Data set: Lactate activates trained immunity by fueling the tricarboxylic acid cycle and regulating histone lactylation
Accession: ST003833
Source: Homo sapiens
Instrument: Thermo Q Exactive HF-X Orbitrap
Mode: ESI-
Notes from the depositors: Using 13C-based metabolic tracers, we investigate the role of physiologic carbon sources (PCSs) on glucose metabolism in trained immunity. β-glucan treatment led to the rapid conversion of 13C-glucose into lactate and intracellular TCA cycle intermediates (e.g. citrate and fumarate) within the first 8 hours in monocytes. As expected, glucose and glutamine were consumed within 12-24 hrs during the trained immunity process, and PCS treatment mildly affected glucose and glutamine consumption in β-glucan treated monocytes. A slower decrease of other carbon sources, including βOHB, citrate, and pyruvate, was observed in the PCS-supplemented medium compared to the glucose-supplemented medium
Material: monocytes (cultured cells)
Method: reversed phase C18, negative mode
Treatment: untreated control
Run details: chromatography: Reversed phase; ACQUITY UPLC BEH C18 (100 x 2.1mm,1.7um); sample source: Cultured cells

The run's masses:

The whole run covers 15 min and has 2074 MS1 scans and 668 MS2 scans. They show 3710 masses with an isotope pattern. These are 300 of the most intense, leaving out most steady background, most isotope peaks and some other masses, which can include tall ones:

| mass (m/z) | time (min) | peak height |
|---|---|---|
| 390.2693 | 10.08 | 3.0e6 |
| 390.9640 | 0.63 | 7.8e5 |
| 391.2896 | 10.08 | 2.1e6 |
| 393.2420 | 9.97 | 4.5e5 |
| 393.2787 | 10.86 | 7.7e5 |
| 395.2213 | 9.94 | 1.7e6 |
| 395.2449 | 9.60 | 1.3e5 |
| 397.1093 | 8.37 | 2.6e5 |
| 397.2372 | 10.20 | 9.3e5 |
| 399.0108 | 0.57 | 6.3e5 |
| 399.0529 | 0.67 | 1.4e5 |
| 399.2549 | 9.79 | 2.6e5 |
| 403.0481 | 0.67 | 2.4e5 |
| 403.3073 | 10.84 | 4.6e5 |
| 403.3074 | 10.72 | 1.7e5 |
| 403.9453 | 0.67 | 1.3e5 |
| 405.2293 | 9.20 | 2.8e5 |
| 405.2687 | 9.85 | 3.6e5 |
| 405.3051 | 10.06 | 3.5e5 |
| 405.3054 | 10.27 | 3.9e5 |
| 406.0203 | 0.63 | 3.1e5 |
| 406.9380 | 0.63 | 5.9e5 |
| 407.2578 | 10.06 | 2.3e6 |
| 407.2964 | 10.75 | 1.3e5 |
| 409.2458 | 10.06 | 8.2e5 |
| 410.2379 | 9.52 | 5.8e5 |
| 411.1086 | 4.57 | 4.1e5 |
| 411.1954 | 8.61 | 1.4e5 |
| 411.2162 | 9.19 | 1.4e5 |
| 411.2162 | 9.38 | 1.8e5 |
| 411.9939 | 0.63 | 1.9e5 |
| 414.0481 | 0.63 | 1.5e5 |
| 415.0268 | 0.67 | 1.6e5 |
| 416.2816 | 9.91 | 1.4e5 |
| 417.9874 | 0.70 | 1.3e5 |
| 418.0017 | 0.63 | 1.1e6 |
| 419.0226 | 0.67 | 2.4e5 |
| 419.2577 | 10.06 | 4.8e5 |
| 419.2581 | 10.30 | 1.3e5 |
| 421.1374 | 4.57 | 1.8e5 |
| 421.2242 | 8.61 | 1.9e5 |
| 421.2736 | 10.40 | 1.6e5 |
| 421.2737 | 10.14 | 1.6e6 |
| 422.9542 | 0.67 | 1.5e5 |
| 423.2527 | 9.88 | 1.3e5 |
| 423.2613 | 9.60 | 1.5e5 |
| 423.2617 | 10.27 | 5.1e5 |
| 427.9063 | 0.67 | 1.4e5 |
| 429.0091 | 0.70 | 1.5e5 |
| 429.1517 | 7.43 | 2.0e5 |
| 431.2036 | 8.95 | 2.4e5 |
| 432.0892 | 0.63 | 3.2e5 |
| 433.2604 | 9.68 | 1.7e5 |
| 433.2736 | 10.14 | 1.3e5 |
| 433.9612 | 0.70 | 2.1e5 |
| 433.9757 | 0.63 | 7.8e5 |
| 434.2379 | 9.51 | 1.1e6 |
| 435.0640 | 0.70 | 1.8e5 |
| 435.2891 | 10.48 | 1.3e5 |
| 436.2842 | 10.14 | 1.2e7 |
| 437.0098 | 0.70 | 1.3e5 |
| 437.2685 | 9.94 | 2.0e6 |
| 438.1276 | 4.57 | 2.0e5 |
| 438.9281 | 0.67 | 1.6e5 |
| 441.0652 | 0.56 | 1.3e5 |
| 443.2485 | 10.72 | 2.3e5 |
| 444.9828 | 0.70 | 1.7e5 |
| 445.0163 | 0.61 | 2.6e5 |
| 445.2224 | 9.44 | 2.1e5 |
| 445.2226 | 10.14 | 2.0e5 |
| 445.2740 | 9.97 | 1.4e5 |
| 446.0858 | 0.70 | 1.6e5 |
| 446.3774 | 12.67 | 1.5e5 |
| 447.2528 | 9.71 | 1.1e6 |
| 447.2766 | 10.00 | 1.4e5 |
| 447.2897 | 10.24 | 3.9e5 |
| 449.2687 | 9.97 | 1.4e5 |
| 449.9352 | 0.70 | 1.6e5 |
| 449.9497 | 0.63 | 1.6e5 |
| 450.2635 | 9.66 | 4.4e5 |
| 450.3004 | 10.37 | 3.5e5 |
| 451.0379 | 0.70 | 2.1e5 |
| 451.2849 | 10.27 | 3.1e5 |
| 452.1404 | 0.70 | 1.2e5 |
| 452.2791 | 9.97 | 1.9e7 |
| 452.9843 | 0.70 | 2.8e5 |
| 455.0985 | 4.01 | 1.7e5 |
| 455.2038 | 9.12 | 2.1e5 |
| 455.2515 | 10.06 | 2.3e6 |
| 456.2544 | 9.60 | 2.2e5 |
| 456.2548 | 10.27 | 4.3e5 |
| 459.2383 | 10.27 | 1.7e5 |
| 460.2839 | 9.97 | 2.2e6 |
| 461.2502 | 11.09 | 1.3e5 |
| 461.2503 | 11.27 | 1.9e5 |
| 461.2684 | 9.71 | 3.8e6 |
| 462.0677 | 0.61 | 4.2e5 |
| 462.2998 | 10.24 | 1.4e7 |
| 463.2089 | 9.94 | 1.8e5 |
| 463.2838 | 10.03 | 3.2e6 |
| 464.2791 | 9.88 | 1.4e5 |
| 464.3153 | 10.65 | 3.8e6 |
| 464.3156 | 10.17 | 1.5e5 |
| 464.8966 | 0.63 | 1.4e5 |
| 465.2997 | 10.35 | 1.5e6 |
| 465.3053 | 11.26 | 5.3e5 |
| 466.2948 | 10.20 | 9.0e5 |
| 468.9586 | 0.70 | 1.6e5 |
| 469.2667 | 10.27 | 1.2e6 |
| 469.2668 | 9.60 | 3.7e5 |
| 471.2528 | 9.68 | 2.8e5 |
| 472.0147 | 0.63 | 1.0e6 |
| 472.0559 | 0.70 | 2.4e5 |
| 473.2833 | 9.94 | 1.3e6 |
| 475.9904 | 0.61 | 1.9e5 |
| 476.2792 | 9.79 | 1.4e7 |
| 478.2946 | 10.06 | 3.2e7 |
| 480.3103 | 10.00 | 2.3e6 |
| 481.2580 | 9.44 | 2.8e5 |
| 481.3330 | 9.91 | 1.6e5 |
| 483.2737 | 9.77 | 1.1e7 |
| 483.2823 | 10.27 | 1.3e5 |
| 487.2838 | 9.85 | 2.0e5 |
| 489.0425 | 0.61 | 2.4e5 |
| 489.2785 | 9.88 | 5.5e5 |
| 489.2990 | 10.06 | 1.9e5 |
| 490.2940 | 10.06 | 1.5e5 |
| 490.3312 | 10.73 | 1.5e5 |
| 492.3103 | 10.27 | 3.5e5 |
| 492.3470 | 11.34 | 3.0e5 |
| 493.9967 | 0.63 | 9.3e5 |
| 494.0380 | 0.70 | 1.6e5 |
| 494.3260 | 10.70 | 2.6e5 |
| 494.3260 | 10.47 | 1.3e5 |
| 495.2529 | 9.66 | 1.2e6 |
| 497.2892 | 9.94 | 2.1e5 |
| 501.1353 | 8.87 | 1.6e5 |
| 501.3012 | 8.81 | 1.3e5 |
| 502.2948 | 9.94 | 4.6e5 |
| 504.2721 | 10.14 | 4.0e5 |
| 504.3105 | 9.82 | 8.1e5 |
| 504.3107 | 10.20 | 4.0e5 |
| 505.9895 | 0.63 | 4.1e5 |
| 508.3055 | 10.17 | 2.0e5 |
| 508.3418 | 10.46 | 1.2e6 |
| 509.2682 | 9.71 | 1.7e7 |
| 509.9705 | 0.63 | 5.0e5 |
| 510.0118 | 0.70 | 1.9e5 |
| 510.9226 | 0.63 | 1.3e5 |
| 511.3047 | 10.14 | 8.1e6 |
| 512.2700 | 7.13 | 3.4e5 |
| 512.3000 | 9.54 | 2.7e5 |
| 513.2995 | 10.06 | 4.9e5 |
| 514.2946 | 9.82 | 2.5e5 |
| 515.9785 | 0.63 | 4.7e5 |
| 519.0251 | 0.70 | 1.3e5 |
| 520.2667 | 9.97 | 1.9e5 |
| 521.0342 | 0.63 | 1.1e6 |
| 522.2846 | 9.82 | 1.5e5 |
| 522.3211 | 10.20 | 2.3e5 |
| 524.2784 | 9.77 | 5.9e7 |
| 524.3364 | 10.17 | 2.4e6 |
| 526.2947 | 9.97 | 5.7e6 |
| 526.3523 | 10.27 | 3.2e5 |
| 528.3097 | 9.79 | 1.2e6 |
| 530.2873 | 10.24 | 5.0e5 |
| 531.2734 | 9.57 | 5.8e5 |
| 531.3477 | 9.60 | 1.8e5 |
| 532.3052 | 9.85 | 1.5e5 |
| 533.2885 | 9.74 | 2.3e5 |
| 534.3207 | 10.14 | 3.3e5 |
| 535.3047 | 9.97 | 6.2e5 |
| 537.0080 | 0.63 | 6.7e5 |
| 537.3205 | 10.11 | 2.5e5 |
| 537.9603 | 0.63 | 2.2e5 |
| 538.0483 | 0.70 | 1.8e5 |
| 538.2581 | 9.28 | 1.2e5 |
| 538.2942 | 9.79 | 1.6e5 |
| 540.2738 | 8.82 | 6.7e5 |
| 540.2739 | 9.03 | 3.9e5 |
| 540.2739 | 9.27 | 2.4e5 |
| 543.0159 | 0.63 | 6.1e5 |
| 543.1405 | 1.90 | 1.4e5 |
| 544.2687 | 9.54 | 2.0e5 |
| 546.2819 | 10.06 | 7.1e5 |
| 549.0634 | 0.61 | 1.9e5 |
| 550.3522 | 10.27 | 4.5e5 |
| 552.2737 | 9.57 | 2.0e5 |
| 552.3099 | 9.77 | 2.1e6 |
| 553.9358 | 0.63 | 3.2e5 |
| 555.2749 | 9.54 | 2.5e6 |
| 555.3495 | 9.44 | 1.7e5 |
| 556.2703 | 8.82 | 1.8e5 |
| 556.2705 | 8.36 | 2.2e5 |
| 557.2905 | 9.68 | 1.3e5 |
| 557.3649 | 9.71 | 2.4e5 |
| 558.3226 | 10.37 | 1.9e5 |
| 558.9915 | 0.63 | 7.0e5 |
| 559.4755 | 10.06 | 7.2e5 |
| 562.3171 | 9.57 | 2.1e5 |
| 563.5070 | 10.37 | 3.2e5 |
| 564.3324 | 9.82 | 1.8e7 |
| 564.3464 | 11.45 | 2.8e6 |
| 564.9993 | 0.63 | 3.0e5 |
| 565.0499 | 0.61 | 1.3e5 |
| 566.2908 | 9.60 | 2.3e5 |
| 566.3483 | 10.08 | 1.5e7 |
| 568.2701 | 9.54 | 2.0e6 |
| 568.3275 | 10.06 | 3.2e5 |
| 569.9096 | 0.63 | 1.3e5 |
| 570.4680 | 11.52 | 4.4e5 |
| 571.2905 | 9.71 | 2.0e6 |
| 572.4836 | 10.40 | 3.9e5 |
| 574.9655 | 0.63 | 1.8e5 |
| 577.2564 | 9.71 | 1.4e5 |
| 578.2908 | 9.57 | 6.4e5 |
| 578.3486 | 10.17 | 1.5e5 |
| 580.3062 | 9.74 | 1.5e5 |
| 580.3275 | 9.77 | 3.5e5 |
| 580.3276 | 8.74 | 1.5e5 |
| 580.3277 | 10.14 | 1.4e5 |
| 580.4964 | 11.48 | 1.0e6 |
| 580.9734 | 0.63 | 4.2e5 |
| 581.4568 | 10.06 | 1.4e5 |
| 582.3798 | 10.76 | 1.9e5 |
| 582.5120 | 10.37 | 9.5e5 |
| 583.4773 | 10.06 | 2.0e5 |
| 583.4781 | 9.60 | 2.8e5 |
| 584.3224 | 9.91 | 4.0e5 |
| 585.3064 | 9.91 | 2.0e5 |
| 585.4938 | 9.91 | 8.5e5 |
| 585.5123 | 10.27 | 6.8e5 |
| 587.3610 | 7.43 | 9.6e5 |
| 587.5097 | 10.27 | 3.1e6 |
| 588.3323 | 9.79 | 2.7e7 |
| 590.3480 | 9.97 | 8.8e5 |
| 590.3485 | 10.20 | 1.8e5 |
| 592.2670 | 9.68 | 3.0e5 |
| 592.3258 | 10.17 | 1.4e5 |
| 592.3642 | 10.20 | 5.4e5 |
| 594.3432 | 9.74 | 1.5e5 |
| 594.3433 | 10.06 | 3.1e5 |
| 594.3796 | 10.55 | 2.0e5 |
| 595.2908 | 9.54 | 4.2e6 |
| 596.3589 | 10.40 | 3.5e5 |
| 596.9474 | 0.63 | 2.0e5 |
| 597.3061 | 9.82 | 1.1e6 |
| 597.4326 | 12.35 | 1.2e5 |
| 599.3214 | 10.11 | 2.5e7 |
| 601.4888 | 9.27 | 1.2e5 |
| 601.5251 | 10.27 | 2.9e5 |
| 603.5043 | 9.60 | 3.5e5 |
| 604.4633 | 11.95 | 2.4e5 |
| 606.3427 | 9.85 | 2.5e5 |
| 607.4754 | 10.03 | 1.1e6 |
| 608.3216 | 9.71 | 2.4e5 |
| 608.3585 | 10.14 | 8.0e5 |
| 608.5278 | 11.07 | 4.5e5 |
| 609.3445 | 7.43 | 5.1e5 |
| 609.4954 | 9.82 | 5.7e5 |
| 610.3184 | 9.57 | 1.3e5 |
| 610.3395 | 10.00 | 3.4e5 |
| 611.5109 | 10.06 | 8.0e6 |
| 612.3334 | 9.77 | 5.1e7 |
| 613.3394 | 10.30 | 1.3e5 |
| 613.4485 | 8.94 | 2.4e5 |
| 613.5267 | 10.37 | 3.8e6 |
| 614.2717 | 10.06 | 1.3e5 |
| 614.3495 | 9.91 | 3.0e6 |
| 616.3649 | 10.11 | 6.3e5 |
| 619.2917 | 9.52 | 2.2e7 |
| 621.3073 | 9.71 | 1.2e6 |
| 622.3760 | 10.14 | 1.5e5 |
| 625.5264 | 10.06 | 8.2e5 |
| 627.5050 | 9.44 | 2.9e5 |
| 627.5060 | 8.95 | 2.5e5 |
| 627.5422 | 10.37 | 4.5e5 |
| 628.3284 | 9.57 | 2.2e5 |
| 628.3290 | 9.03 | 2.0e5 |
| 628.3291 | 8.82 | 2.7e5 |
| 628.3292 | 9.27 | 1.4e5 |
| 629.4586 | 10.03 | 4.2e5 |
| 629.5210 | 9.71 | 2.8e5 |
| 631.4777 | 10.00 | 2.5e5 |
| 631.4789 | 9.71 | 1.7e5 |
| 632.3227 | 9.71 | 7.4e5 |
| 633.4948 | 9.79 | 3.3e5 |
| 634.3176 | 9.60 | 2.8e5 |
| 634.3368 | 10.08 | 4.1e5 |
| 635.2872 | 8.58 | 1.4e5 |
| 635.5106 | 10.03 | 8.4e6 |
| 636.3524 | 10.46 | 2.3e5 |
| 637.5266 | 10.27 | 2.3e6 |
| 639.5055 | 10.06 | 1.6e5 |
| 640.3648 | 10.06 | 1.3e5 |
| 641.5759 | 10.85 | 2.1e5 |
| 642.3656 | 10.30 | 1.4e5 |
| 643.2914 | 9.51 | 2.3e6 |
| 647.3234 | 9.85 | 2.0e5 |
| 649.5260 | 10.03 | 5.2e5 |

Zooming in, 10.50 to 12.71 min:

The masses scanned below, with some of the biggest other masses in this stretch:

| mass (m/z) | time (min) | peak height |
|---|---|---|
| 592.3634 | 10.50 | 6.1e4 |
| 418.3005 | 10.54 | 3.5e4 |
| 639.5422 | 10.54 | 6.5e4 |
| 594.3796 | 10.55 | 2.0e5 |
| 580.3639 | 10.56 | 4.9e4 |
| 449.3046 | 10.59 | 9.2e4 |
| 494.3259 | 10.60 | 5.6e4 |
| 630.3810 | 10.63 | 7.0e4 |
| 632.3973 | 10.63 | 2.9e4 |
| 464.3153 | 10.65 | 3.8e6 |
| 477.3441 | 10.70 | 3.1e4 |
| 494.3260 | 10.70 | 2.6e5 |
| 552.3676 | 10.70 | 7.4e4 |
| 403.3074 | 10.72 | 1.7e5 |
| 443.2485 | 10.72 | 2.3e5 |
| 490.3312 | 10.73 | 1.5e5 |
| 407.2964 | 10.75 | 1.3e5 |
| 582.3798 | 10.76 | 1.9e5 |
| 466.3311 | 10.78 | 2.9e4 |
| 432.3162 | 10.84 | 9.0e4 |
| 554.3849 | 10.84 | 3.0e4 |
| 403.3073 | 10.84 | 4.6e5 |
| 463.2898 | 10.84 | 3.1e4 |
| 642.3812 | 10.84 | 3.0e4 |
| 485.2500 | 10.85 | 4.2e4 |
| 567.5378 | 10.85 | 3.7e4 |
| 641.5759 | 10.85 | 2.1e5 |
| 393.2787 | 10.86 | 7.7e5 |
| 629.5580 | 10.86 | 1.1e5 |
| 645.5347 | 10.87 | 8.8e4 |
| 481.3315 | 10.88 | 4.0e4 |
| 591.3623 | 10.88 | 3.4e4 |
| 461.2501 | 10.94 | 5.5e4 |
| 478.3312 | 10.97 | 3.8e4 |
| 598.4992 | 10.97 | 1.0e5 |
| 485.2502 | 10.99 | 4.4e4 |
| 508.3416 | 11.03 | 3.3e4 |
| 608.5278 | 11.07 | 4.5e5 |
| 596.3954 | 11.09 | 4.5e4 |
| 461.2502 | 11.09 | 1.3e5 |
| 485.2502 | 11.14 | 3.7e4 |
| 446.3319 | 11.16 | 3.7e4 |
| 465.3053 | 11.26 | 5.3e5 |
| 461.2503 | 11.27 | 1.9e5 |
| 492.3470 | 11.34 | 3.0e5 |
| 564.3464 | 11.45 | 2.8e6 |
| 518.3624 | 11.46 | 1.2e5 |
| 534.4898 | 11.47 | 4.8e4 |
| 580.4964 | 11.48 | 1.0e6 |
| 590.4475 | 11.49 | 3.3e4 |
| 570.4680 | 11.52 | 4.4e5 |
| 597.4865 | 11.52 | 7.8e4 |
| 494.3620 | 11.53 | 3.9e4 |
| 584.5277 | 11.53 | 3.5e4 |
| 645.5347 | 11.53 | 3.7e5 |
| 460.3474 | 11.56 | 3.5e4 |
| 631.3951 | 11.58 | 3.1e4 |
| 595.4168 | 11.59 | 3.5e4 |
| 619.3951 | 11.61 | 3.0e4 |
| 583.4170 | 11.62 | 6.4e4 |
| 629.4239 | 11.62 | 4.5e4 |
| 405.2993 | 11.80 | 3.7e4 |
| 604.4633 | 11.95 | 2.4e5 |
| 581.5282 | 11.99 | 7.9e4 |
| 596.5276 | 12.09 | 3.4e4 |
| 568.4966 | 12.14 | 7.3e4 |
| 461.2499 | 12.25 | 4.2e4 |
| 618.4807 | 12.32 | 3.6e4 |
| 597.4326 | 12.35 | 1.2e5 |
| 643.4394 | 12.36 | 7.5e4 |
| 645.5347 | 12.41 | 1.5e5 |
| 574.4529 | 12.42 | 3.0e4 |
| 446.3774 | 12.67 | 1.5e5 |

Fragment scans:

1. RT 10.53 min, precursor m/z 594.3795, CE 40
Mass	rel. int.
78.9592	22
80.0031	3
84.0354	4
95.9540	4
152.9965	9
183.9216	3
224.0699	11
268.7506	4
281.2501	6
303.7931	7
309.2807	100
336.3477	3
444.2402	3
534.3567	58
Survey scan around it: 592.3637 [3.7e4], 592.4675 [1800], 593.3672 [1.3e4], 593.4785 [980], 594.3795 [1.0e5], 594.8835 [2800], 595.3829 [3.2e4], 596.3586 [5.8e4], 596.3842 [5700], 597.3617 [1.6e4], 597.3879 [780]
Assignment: lysophosphatidylcholine; LPC 20:1; C28H56NO7P; [M+HCOO]-.
Peaks:
- 78.9592 O3P-
- 152.9965 C3H6O5P-
- 224.0699 C7H15NO5P-
- 281.2501 C18H33O2-
- 309.2807 C20H37O2-
- 534.3567 C27H53NO7P- (loss of C2H4O2)

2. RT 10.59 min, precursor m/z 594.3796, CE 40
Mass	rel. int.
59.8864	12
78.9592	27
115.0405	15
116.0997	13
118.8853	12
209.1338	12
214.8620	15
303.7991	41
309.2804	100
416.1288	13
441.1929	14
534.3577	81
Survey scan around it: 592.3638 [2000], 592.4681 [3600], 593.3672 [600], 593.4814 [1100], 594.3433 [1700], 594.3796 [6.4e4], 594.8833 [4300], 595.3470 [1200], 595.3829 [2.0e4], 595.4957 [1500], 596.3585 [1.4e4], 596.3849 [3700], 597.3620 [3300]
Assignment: Fragments are those of a lysophosphatidylcholine. Mass fits LPC 20:1, C28H56NO7P, as [M+HCOO]-.
Peaks:
- 78.9592 O3P-
- 115.0405 C5H7O3-
- 209.1338 C16H17-
- 309.2804 C20H37O2-
- 534.3577 C27H53NO7P- (loss of C2H4O2)

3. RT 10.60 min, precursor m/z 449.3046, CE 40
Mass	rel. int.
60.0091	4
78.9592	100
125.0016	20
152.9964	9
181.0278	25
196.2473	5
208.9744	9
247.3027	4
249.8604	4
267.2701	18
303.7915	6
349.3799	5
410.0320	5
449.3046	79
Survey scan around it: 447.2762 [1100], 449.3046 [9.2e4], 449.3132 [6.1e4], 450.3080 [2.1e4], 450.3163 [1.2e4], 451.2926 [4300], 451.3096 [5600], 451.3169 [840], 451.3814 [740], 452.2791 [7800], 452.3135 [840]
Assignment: Formula candidates: C23H46O6P- 0.94. The first would be C23H47O6P as [M-H]-. If C23H46O6P-: fragment formulas: 267.2701 C18H35O-, 181.0278 C5H10O5P-, 152.9964 C3H6O5P-, 125.0016 C2H6O4P-, 78.9592 O3P-.

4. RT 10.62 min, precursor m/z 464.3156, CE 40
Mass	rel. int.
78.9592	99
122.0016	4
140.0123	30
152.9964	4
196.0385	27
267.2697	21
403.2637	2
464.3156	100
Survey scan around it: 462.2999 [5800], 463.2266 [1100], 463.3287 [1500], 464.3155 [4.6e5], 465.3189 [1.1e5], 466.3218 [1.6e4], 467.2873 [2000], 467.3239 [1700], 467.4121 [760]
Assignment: The ion is C23H47NO6P-.
Peaks:
- 78.9592 O3P-
- 122.0016 C2H5NO3P-
- 140.0123 C2H7NO4P-
- 152.9964 C3H6O5P-
- 196.0385 C5H11NO5P-
- 267.2697 C18H35O- (loss of C5H12NO5P)
- 464.3156 C23H47NO6P- (precursor)

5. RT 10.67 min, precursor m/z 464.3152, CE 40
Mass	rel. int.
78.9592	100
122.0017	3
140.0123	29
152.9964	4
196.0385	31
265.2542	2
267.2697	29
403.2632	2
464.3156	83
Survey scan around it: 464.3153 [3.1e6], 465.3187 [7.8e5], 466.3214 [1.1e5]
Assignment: The ion is C23H47NO6P-. Likely class: Glycerophospholipids.
Peaks:
- 78.9592 O3P-
- 140.0123 C2H7NO4P-
- 152.9964 C3H6O5P-
- 196.0385 C5H11NO5P-
- 267.2697 C18H35O- (loss of C5H12NO5P)
- 464.3156 C23H47NO6P- (precursor)

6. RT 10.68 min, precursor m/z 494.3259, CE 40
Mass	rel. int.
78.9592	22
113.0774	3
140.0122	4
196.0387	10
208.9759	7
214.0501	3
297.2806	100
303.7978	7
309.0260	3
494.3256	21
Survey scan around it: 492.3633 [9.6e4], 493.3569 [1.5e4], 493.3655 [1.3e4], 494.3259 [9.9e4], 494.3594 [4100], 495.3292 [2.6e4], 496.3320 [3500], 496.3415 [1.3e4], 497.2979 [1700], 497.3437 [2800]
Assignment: LPE 19:0, C24H50NO7P, [M-H]-; lysophosphatidylethanolamine by its class-specific fragments.
Peaks:
- 78.9592 O3P-
- 196.0387 C5H11NO5P-
- 297.2806 C19H37O2- (loss of C5H12NO5P)
- 494.3256 C24H49NO7P- (precursor)

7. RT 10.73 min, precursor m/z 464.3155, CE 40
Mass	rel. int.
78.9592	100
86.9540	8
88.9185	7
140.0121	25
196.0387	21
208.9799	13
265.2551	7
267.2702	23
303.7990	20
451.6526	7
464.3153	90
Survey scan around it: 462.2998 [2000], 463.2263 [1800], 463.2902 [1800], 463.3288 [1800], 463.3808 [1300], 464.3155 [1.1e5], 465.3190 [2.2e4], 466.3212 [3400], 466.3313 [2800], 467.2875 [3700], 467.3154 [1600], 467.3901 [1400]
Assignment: The ion is C23H47NO6P-.
Peaks:
- 78.9592 O3P-
- 140.0121 C2H7NO4P-
- 196.0387 C5H11NO5P-
- 265.2551 C18H33O- (loss of C5H14NO5P)
- 267.2702 C18H35O- (loss of C5H12NO5P)
- 464.3153 C23H47NO6P- (precursor)

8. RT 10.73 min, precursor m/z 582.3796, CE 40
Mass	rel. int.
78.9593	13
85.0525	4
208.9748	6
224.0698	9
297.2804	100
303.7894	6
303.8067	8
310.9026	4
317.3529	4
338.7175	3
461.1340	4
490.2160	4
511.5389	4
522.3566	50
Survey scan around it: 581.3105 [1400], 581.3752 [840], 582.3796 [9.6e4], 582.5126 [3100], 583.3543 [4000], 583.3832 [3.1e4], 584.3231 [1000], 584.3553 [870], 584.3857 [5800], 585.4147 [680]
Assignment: LPC 19:0, C27H56NO7P, [M+HCOO]-; lysophosphatidylcholine by its class-specific fragments.
Peaks:
- 78.9593 O3P-
- 224.0698 C7H15NO5P-
- 297.2804 C19H37O2-
- 522.3566 C26H53NO7P- (loss of C2H4O2)

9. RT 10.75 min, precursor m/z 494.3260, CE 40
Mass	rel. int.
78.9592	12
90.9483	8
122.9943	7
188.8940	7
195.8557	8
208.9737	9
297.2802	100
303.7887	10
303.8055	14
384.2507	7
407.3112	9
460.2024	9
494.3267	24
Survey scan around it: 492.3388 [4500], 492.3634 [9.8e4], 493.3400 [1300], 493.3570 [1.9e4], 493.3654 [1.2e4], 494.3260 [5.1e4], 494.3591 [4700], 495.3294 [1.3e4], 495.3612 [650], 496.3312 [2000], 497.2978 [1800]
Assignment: Best ion formula, uncertain: C24H49NO7P-.
Peaks:
- 78.9592 O3P-
- 297.2802 C19H37O2- (loss of C5H12NO5P)
- 494.3267 C24H49NO7P- (precursor)

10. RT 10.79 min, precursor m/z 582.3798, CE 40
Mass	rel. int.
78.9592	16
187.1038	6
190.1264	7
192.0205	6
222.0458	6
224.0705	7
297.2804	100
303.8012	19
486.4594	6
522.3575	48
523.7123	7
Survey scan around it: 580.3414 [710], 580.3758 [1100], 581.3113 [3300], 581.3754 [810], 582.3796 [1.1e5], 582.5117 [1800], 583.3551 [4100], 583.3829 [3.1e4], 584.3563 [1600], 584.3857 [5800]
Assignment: LPC 19:0, C27H56NO7P, [M+HCOO]-; lysophosphatidylcholine by its class-specific fragments.
Peaks:
- 78.9592 O3P-
- 224.0705 C7H15NO5P-
- 297.2804 C19H37O2-
- 522.3575 C26H53NO7P- (loss of C2H4O2)

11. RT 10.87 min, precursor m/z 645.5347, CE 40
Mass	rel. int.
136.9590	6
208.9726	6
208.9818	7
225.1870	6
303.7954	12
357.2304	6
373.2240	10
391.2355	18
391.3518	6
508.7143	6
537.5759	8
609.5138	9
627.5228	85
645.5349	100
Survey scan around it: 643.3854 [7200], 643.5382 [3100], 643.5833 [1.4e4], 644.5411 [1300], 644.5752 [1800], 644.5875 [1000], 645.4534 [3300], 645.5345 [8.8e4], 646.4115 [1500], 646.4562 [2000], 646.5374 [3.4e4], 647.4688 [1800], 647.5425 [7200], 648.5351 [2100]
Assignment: Likely inorganic or metal-containing ion.

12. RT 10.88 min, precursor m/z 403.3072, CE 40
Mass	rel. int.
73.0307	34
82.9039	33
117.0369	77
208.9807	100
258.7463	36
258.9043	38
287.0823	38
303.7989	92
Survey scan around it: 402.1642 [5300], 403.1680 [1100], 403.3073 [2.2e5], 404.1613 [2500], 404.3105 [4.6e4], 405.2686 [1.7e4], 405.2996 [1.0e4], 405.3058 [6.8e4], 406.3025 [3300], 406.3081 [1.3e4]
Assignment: Best ion formula, uncertain: C22H43O6-. Some main peaks are unassigned, so the spectrum may be mixed.

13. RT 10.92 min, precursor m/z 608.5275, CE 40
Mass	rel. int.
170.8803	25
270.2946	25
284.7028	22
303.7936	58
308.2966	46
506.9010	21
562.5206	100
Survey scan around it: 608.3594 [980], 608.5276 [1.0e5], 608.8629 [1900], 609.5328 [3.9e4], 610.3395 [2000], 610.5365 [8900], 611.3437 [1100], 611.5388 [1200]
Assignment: Best ion formula, uncertain: C37H70NO5-.
Peaks:
- 308.2966 C20H38NO-
- 562.5206 C36H68NO3- (loss of CH2O2)

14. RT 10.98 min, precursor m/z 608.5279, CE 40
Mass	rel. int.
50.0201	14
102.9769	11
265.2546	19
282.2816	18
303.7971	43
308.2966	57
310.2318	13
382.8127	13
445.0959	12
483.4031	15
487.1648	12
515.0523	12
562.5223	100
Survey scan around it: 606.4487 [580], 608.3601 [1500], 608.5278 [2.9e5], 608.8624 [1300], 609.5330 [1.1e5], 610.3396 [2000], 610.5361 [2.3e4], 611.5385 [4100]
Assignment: The ion is C37H70NO5-.
Peaks:
- 265.2546 C18H33O-
- 282.2816 C18H36NO-
- 308.2966 C20H38NO-
- 310.2318 C22H30O-•
- 562.5223 C36H68NO3- (loss of CH2O2)

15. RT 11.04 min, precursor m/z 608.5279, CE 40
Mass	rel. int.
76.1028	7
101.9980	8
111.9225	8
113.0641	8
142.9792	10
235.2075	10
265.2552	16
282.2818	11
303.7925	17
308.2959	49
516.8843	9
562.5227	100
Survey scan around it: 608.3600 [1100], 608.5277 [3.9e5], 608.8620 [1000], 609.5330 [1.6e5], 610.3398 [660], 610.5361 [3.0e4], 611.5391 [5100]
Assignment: The ion is C37H70NO5-. Likely class: Fatty Acyls.
Peaks:
- 235.2075 C16H27O-
- 265.2552 C18H33O-
- 282.2818 C18H36NO-
- 308.2959 C20H38NO-
- 562.5227 C36H68NO3- (loss of CH2O2)

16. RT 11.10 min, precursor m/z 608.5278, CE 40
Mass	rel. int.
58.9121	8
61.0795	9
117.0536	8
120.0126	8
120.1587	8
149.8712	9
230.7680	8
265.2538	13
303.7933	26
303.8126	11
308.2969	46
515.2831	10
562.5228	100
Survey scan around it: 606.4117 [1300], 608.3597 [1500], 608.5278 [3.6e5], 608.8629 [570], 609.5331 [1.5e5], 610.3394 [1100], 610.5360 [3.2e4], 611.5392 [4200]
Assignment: Best ion formula, uncertain: C37H70NO5-.
Peaks:
- 265.2538 C18H33O-
- 308.2969 C20H38NO-
- 562.5228 C36H68NO3- (loss of CH2O2)

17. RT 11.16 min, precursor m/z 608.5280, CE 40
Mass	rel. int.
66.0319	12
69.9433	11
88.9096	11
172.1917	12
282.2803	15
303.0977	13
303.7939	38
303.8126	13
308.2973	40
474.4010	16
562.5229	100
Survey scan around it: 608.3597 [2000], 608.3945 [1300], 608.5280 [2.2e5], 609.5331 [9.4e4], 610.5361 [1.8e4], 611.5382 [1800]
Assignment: Best ion formula, uncertain: C37H70NO5-.
Peaks:
- 282.2803 C18H36NO-
- 308.2973 C20H38NO-
- 562.5229 C36H68NO3- (loss of CH2O2)

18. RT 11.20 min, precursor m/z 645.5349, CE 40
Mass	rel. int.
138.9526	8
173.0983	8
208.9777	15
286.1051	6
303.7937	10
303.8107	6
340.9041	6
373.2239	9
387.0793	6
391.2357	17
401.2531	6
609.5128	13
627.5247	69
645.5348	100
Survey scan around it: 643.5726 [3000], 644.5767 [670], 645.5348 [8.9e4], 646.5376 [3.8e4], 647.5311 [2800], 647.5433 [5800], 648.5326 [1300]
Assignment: Likely inorganic or metal-containing ion.

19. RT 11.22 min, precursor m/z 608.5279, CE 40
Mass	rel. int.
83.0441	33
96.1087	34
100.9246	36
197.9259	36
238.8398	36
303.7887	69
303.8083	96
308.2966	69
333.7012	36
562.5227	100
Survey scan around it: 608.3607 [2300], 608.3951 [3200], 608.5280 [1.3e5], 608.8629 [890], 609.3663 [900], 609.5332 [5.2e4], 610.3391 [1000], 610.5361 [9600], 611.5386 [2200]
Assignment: The ion is C37H70NO5-. Some main peaks are unassigned, so the spectrum may be mixed.

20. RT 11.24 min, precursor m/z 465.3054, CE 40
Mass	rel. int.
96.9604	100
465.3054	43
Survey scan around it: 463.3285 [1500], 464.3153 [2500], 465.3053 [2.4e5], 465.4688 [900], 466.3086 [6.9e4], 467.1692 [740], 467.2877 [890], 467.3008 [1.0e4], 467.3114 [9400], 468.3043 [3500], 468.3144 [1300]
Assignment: Likely cholesterol sulfate, CC(C)CCCC(C)C1CCC2C3CC=C4CC(OS(=O)(=O)O)CCC4(C)C3CCC12C or a close isomer (C27H46O4S, [M-H]-). Likely class: Steroids and steroid derivatives.
Peaks:
- 96.9604 HO4S-
- 465.3054 C27H45O4S- (precursor)
Possible structures for C27H46O4S [M-H]- (probability):
- cholesterol sulfate, CC(C)CCCC(C)C1CCC2C3CC=C4CC(OS(=O)(=O)O)CCC4(C)C3CCC12C (38%)
- CC(CCC(C)(C)C)C1CCC2C3CC=C4CC(OS(=O)(=O)O)CCC4(C)C3CCC12C (11%)
- CC(C)CCCC(C)C1CCC2C3CC=C4C(OS(=O)(=O)O)CCCC4(C)C3CCC12C (8%)
- CC(C)CCCC(C)C1CCC2C3CC=C4CCCC(OS(=O)(=O)O)C4(C)C3CCC12C (4%)
- CC(C)CCCC(C)C1CC2C3CC=C4CC(OS(=O)(=O)O)CCC4(C)C3CCC2(C)C1 (4%)
- something else (35%)

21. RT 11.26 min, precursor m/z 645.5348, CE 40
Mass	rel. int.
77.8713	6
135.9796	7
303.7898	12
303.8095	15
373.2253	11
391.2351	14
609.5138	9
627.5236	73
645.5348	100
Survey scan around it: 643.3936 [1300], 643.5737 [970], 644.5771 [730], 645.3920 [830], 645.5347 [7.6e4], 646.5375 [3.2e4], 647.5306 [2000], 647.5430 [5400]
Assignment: Likely inorganic or metal-containing ion.

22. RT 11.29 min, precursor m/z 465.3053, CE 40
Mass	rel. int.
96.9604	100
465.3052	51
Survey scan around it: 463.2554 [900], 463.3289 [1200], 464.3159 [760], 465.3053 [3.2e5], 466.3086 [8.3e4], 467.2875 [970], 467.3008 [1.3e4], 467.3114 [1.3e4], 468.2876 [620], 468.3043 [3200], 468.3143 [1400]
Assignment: Likely cholesterol sulfate, CC(C)CCCC(C)C1CCC2C3CC=C4CC(OS(=O)(=O)O)CCC4(C)C3CCC12C or a close isomer (C27H46O4S, [M-H]-). Likely class: Steroids and steroid derivatives.
Peaks:
- 96.9604 HO4S-
- 465.3052 C27H45O4S- (precursor)
Possible structures for C27H46O4S [M-H]- (probability):
- cholesterol sulfate, CC(C)CCCC(C)C1CCC2C3CC=C4CC(OS(=O)(=O)O)CCC4(C)C3CCC12C (41%)
- CC(CCC(C)(C)C)C1CCC2C3CC=C4CC(OS(=O)(=O)O)CCC4(C)C3CCC12C (10%)
- CC(C)CCCC(C)C1CCC2C3CC=C4C(OS(=O)(=O)O)CCCC4(C)C3CCC12C (10%)
- CC(C)CCCC(C)C1CC2C3CC=C4CC(OS(=O)(=O)O)CCC4(C)C3CCC2(C)C1 (4%)
- CC(C)CCCC(C)C1CCC2C3CC=C4CCCC(OS(=O)(=O)O)C4(C)C3CCC12C (3%)
- something else (32%)

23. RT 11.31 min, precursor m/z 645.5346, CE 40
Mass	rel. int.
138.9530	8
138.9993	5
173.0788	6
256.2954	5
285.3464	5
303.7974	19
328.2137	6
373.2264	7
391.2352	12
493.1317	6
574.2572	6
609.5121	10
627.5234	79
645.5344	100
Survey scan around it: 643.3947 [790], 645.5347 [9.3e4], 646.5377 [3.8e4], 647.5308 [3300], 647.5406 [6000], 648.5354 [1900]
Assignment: Likely inorganic or metal-containing ion.

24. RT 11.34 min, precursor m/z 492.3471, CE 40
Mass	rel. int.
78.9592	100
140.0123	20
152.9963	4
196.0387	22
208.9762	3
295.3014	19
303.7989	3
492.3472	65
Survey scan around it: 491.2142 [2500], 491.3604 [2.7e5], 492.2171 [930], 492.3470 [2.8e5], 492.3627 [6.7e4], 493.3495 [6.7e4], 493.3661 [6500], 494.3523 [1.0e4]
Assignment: Tentatively the lipid LPE O-20:1 (C25H52NO6P, [M-H]-).
Peaks:
- 78.9592 O3P-
- 140.0123 C2H7NO4P-
- 196.0387 C5H11NO5P-
- 295.3014 C20H39O- (loss of C5H12NO5P)
- 492.3472 C25H51NO6P- (precursor)

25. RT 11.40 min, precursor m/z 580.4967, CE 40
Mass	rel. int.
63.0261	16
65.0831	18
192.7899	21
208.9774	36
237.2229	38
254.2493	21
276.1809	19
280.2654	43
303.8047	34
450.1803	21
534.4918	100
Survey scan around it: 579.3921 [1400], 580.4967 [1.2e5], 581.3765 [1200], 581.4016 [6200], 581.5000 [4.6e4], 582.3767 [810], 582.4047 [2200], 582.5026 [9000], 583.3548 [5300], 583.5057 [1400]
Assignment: The ion is C35H66NO5-.
Peaks:
- 237.2229 C16H29O-
- 254.2493 C16H32NO-
- 280.2654 C18H34NO-
- 534.4918 C34H64NO3- (loss of CH2O2)

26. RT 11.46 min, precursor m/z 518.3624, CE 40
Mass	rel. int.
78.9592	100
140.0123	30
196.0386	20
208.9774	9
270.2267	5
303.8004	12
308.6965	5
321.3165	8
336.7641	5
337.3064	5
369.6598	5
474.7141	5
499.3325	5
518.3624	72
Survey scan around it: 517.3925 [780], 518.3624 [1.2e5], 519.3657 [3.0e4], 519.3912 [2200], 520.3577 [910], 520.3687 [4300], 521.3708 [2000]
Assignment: Tentatively the lipid LPE O-22:2 (C27H54NO6P, [M-H]-).
Peaks:
- 78.9592 O3P-
- 140.0123 C2H7NO4P-
- 196.0386 C5H11NO5P-
- 321.3165 C22H41O- (loss of C5H12NO5P)
- 518.3624 C27H53NO6P- (precursor)

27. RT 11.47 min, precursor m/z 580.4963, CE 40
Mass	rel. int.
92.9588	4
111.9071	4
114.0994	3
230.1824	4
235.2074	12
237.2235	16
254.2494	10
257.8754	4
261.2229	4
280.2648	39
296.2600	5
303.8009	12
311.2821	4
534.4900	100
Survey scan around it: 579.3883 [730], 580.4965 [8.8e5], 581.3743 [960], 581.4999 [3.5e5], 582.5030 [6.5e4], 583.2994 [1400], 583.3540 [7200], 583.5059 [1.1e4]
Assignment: The ion is C35H66NO5-. Likely class: Fatty Acyls.
Peaks:
- 235.2074 C16H27O-
- 237.2235 C16H29O-
- 254.2494 C16H32NO-
- 261.2229 C18H29O-
- 280.2648 C18H34NO-
- 296.2600 C18H34NO2-
- 534.4900 C34H64NO3- (loss of CH2O2)

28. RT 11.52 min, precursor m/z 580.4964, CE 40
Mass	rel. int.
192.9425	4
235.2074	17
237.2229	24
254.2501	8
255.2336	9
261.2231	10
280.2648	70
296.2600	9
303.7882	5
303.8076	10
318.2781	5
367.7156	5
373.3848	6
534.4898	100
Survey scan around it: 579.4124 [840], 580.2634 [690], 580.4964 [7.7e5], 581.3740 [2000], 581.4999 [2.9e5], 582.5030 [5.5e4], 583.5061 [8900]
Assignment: The ion is C35H66NO5-. Likely class: Fatty Acyls.
Peaks:
- 235.2074 C16H27O-
- 237.2229 C16H29O-
- 254.2501 C16H32NO-
- 255.2336 C16H31O2-
- 261.2231 C18H29O-
- 280.2648 C18H34NO-
- 296.2600 C18H34NO2-
- 373.3848 C27H49-
- 534.4898 C34H64NO3- (loss of CH2O2)

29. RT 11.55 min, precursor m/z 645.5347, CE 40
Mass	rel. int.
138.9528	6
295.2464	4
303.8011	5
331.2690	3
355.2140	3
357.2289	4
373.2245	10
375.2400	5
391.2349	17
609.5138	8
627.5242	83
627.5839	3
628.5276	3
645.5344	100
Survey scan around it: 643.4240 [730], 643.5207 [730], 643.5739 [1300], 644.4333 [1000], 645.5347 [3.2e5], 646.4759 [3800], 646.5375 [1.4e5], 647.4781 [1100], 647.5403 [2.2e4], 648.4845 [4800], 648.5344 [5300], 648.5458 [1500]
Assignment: Likely inorganic or metal-containing ion.

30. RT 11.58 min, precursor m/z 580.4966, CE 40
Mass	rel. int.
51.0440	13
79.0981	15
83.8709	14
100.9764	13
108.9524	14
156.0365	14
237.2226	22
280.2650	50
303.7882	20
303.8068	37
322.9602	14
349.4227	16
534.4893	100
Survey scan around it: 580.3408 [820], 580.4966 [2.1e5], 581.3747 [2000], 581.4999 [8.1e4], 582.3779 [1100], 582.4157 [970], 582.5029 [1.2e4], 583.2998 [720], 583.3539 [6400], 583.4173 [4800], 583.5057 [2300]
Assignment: The ion is C35H66NO5-.
Peaks:
- 237.2226 C16H29O-
- 280.2650 C18H34NO-
- 534.4893 C34H64NO3- (loss of CH2O2)

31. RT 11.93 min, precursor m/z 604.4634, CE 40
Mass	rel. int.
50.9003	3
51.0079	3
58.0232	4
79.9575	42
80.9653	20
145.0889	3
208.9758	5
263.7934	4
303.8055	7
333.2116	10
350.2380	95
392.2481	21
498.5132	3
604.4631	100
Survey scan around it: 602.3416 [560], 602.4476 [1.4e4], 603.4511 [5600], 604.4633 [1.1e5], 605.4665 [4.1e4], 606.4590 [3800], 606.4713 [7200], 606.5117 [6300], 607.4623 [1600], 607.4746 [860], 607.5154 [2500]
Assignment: C33H66NO6S-; most likely C33H67NO6S as [M-H]-. No structure assigned. Likely class: Fatty Acyls.
Peaks:
- 80.9653 HO3S-
- 333.2116 C17H33O4S-
- 350.2380 C17H36NO4S-
- 392.2481 C19H38NO5S-
- 604.4631 C33H66NO6S- (precursor)

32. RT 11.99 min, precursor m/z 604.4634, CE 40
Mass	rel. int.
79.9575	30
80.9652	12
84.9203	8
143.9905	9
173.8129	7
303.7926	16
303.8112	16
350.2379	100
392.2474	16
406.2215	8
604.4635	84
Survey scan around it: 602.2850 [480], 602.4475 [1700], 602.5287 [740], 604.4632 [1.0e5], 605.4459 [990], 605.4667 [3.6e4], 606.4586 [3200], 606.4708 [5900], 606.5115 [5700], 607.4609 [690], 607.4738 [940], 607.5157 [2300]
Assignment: C33H66NO6S-; most likely C33H67NO6S as [M-H]-. No structure assigned. Likely class: Fatty Acyls.
Peaks:
- 80.9652 HO3S-
- 350.2379 C17H36NO4S-
- 392.2474 C19H38NO5S-
- 604.4635 C33H66NO6S- (precursor)

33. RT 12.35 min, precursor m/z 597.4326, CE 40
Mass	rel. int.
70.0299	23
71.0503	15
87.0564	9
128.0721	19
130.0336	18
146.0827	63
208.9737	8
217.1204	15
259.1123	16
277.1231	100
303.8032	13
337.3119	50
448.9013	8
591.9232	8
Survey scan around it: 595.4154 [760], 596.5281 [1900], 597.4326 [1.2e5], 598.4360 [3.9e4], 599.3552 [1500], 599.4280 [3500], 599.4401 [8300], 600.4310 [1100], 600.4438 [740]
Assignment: Formula candidates: C33H61N2O5S- 0.11.

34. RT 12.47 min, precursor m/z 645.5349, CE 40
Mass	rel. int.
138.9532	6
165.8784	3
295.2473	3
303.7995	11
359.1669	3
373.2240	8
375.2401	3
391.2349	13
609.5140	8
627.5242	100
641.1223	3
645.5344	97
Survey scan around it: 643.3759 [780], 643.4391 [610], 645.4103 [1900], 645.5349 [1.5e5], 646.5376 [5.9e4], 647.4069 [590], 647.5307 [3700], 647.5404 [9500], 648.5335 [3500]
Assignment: Likely inorganic or metal-containing ion.

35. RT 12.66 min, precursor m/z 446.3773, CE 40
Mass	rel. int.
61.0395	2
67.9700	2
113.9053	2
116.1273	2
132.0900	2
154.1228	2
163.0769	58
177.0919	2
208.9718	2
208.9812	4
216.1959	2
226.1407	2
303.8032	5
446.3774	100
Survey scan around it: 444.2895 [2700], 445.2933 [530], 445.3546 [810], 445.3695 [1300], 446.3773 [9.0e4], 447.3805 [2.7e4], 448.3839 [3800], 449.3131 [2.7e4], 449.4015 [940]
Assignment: Formula candidates: C25H53NO3P- 0.34.

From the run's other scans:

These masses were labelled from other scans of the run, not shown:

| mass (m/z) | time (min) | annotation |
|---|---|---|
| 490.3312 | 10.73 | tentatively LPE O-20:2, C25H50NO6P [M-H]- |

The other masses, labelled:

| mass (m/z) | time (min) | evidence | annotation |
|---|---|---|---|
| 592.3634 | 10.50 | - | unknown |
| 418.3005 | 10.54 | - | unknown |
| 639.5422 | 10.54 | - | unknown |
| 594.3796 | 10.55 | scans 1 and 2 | LPC 20:1, C28H56NO7P [M+HCOO]- |
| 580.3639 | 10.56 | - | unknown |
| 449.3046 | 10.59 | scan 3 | unknown |
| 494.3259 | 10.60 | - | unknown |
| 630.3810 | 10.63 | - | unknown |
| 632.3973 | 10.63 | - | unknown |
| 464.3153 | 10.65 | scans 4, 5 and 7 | C23H47NO6P- |
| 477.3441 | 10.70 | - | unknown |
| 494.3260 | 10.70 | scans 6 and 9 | LPE 19:0, C24H50NO7P [M-H]- |
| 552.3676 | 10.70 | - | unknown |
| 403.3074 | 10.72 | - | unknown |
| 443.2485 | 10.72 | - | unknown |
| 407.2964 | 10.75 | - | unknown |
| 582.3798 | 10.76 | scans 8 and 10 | LPC 19:0, C27H56NO7P [M+HCOO]- |
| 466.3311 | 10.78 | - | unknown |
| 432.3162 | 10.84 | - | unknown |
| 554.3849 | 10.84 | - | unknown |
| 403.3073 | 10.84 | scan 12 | tentatively C22H43O6- (the spectrum may be mixed) |
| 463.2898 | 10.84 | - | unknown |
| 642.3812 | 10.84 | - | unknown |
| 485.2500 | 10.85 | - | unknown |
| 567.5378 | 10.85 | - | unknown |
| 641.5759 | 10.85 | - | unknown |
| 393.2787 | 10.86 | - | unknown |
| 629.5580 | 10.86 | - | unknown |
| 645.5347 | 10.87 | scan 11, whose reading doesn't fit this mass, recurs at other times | unknown (perhaps background, or a peak's tail) |
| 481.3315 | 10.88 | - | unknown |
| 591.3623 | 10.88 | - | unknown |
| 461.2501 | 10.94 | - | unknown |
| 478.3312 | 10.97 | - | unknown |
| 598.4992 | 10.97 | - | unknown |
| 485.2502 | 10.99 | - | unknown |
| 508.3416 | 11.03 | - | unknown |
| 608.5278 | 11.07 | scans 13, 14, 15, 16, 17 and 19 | tentatively C37H70NO5- |
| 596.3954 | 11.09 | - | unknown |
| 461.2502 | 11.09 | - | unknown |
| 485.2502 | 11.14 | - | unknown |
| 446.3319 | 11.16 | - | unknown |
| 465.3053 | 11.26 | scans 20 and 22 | likely cholesterol sulfate or an isomer, C27H46O4S [M-H]- |
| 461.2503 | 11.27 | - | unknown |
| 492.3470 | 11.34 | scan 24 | tentatively LPE O-20:1, C25H52NO6P [M-H]- |
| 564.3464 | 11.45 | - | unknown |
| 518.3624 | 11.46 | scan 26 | tentatively LPE O-22:2, C27H54NO6P [M-H]- |
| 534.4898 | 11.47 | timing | probably an in-source fragment of the molecule that gives 580.4964 (C35H66NO5-) |
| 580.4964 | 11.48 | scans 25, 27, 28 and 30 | C35H66NO5- |
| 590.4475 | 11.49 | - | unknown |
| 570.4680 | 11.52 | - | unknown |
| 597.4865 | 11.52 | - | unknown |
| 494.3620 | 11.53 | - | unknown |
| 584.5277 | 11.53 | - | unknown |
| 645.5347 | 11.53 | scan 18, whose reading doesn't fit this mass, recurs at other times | unknown (perhaps background, or a peak's tail) |
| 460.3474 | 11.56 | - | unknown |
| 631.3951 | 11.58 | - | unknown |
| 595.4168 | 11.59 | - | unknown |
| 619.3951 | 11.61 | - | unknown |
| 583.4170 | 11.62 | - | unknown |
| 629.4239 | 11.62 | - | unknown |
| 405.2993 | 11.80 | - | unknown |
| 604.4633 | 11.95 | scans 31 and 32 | probably C33H67NO6S [M-H]- |
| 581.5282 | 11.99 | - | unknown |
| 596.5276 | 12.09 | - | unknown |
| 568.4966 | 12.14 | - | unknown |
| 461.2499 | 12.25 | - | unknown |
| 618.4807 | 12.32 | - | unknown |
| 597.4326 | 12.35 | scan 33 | unknown |
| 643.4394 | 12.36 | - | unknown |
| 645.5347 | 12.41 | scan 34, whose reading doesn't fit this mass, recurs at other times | unknown (perhaps background, or a peak's tail) |
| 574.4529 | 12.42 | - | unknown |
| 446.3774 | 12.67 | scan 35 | unknown |